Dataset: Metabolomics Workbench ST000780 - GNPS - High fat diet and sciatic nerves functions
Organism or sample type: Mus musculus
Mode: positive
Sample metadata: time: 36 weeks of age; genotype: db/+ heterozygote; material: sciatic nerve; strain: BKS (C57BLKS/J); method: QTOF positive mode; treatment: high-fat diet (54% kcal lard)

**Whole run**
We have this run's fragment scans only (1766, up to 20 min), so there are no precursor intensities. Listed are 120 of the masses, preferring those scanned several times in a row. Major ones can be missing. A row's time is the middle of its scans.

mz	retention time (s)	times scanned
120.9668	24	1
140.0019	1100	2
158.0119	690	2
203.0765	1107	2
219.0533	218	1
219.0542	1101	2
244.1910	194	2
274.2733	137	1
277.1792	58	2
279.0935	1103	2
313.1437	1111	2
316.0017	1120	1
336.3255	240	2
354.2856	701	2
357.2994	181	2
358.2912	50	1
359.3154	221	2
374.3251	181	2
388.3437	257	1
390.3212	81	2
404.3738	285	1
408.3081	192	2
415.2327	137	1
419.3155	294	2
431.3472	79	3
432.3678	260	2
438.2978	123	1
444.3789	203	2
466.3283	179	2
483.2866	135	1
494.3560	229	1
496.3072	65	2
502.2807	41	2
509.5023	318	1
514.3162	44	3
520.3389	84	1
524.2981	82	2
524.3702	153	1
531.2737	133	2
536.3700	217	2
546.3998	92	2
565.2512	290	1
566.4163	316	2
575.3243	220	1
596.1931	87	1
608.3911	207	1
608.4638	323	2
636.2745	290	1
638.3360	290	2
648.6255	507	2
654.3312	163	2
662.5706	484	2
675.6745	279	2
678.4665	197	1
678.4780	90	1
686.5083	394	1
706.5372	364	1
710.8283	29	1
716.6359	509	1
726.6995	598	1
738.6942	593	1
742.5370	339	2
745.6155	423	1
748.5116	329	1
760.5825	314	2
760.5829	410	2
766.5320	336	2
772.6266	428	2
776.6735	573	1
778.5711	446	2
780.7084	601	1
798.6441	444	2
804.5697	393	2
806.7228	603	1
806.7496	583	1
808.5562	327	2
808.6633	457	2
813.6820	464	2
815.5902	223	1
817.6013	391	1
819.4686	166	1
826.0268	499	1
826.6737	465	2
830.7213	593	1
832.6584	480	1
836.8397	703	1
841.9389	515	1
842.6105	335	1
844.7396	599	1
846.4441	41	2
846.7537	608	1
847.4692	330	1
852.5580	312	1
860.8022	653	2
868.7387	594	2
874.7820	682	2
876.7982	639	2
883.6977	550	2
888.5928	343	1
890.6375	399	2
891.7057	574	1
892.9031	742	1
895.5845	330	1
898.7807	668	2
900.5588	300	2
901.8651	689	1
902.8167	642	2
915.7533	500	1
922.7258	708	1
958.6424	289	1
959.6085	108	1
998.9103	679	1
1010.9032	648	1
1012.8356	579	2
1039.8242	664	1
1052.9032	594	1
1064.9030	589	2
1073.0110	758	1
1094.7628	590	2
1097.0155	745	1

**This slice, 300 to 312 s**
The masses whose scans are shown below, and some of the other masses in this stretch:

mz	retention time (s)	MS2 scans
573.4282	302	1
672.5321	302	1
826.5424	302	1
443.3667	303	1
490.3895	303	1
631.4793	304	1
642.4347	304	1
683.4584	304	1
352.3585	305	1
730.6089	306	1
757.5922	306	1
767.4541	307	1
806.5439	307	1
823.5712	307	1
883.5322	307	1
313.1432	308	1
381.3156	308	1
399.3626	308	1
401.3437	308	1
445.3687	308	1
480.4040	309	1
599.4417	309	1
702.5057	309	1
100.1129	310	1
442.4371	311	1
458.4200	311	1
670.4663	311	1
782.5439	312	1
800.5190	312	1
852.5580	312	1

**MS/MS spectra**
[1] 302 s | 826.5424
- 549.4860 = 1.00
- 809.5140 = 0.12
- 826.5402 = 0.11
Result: Tentatively the lipid PI 32:1 (C41H77O13P, [M+NH4]+).
Peak formulas, by exact mass:
- m/z 549.4860 C35H65O4+
- m/z 809.5140 C41H78O13P+
- m/z 826.5402 C41H81NO13P+ (precursor)

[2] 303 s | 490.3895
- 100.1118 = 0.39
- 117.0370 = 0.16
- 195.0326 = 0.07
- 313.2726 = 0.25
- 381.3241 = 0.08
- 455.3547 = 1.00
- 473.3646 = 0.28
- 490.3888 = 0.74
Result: Losses from the precursor: NH3 to 473.3646, H2O + NH3 to 455.3547. Ranked ion formulas (unconfirmed): C30H52NO4+, score 0.84. If C30H52NO4+: fragment formulas: 473.3646 C30H49O4+, 455.3547 C30H47O3+, 313.2726 C19H37O3+.

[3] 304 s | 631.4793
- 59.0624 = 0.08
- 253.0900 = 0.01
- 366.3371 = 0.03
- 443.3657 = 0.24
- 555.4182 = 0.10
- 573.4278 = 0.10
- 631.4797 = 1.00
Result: Ranked ion formulas (unconfirmed): C34H68N2O6P+, score 0.27.

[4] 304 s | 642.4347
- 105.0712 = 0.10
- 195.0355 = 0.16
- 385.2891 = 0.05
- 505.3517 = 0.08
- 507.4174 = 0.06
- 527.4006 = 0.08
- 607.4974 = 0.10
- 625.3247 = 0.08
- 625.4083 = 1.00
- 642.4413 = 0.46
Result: Best ion formula, uncertain: C38H60NO7+.
Peak formulas, by exact mass:
- m/z 105.0712 C8H9+
- m/z 505.3517 C30H49O6+
- m/z 507.4174 C35H55O2+
- m/z 625.4083 C38H57O7+
- m/z 642.4413 C38H60NO7+ (precursor)
Ranked candidates for C38H56O7 [M+NH4]+:
- 10% CCCCCCCCCCCCCCCC(=O)OCC(O)C1OC(c2ccc(C)cc2)OC2COC(c3ccc(C)cc3)OC21 (in silico)
- 90% not listed

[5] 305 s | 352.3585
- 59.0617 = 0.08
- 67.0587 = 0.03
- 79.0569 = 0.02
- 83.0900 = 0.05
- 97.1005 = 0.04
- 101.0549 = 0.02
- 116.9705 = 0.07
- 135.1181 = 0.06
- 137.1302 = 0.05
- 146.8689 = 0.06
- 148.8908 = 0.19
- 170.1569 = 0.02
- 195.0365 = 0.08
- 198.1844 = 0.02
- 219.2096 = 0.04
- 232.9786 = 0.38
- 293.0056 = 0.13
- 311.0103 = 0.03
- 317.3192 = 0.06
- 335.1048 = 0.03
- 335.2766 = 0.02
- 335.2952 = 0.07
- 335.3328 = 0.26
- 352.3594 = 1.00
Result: Losses from the precursor: NH3 to 335.3328. Low-mass fragments fit 135.1181 C10H15+, 97.1005 C7H13+.

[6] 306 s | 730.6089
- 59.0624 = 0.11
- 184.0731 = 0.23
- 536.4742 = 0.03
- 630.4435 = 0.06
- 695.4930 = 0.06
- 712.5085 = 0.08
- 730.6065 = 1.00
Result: Best ion formula, uncertain: C42H85NO6P+.

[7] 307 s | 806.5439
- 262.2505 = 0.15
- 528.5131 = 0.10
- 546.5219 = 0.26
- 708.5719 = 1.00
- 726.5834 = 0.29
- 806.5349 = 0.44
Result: Ion formula C42H80NO11S+; adduct and structure open.

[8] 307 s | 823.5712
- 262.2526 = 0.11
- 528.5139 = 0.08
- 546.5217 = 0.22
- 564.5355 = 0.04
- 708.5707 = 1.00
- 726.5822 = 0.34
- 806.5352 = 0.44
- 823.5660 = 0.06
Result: Tentatively the lipid SHexCer 36:2;O2 (C42H79NO11S, [M+NH4]+).
Peak formulas, by exact mass:
- m/z 262.2526 C18H32N+
- m/z 546.5217 C36H68NO2+
- m/z 564.5355 C36H70NO3+
- m/z 823.5660 C42H83N2O11S+ (precursor)

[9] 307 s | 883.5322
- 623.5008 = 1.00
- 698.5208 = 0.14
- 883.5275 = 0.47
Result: Ion C47H80O13P+, likely [M+H]+ of C47H79O13P; structure open.

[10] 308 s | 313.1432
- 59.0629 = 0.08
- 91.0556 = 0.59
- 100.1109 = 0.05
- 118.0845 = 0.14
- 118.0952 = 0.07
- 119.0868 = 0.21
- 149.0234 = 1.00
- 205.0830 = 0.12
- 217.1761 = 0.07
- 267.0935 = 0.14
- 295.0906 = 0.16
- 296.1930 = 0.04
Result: Low-mass fragments fit 119.0868 C9H11+, 91.0556 C7H7+.

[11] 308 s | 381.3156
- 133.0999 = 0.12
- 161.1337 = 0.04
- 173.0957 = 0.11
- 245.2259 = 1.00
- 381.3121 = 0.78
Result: Ranked ion formulas (unconfirmed): C27H41O+, score 0.75. If C27H41O+: fragments: 245.2259 C18H29+, 173.0957 C12H13O+, 161.1337 C12H17+.

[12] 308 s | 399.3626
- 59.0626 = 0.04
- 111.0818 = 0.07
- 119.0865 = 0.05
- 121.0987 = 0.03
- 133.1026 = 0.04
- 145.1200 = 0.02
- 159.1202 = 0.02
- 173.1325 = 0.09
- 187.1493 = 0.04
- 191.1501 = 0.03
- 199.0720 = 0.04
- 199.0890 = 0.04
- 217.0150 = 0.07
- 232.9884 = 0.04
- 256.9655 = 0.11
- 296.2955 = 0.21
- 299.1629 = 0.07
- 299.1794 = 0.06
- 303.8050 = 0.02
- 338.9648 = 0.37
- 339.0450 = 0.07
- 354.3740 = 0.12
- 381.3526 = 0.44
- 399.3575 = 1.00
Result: Losses from the precursor: H2O to 381.3526. Low-mass fragments fit 173.1325 C13H17+, 133.1026 C10H13+, 119.0865 C9H11+, 111.0818 C7H11O+.

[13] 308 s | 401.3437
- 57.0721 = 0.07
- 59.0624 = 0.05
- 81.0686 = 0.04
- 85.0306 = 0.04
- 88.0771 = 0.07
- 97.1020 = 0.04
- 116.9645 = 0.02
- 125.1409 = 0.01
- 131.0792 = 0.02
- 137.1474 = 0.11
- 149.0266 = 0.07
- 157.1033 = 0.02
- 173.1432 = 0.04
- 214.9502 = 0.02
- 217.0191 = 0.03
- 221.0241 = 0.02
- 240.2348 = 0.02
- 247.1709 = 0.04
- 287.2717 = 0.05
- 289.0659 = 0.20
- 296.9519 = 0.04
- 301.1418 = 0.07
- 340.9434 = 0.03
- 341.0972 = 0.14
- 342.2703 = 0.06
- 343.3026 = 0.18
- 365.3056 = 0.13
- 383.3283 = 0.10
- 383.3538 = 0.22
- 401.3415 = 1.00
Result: Losses from the precursor: C3H9N to 342.2703. Low-mass fragments fit 97.1020 C7H13+, 88.0771 C4H10NO+.

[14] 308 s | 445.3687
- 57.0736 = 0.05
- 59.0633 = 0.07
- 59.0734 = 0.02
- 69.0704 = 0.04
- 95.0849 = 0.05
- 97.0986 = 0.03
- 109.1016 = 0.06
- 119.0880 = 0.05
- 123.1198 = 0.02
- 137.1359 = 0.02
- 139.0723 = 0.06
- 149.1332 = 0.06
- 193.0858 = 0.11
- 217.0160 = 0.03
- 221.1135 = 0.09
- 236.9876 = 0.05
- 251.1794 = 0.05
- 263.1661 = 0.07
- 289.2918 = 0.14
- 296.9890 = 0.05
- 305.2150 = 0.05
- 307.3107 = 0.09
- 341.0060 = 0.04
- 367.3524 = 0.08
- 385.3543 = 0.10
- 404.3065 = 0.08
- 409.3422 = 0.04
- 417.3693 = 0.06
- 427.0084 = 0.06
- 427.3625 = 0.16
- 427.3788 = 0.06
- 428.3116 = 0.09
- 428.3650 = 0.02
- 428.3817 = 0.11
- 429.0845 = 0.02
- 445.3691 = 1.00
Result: Best ion formula, uncertain: C29H49O3+. A better scan would help confirm this.

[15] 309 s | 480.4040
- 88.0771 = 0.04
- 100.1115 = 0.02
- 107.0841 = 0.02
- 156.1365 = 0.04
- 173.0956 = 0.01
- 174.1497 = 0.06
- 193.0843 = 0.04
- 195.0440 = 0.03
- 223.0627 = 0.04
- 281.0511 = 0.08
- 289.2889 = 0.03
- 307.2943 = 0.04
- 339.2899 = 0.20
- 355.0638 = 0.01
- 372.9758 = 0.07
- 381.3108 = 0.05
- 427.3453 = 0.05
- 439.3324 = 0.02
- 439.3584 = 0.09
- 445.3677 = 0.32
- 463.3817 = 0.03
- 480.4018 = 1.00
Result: Best ion formula, uncertain: C29H54NO4+.
Peak formulas, by exact mass:
- m/z 173.0956 C12H13O+
- m/z 174.1497 C9H20NO2+
- m/z 289.2889 C21H37+
- m/z 339.2899 C21H39O3+
- m/z 445.3677 C29H49O3+
- m/z 463.3817 C29H51O4+
- m/z 480.4018 C29H54NO4+ (precursor)

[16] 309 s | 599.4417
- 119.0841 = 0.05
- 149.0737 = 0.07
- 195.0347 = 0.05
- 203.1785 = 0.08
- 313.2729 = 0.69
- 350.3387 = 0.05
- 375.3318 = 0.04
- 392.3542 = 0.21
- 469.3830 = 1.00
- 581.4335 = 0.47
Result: Ion C33H63N2O5S+, likely [M+H]+ of C33H62N2O5S; structure open.
Peak formulas, by exact mass:
- m/z 149.0737 C5H13N2OS+
- m/z 203.1785 C15H23+
- m/z 313.2729 C19H37O3+
- m/z 375.3318 C22H47O2S+
- m/z 392.3542 C25H46NO2+
- m/z 581.4335 C33H61N2O4S+
Ranked candidates for C33H62N2O5S [M+H]+:
- 12% CCCCCCCCC=CCCCCCCCCCCCC(=O)SCCNC(=O)CCNC(=O)C(O)C(C)(C)CO (in silico)
- 3% CCCCCCCCC=CCCCCCCCCCCCC(=O)N(CCC(=O)NCCS)C(=O)C(O)C(C)(C)CO (in silico)
- 85% not listed

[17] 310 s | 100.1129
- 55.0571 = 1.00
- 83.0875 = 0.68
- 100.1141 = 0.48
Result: Ion formula C6H14N+; adduct and structure open.

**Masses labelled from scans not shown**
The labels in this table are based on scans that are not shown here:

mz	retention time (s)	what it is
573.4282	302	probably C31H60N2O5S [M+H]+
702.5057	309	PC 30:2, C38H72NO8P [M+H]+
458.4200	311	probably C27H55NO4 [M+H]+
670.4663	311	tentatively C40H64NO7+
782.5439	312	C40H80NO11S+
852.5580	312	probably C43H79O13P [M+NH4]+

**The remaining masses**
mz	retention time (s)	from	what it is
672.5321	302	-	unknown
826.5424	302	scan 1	tentatively PI 32:1, C41H77O13P [M+NH4]+
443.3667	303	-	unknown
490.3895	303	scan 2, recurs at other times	unknown (perhaps background, or a peak's tail)
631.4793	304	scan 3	unknown
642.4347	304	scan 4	tentatively C38H60NO7+
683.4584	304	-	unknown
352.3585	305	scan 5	unknown
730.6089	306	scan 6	tentatively C42H85NO6P+
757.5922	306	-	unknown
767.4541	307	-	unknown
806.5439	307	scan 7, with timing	probably [M+H]+ of the molecule that gives 823.5712 (tentatively SHexCer 36:2;O2)
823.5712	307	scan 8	tentatively SHexCer 36:2;O2, C42H79NO11S [M+NH4]+
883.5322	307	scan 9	probably C47H79O13P [M+H]+
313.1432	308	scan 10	unknown
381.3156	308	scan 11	unknown
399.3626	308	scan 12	unknown
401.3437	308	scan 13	unknown
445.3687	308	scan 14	tentatively C29H49O3+
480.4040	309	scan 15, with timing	tentatively C29H54NO4+, though it may just be [M+Na]+ of the molecule that gives 458.4200 (C27H55NO4)
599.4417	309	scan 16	probably C33H62N2O5S [M+H]+
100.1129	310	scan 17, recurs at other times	probably C6H14N+ (perhaps background, or a peak's tail)
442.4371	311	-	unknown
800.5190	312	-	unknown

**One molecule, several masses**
- At 307 s, 2 masses probably come from one molecule, tentatively SHexCer 36:2;O2 (C42H79NO11S): 823.5712 [M+NH4]+ and 806.5439 [M+H]+.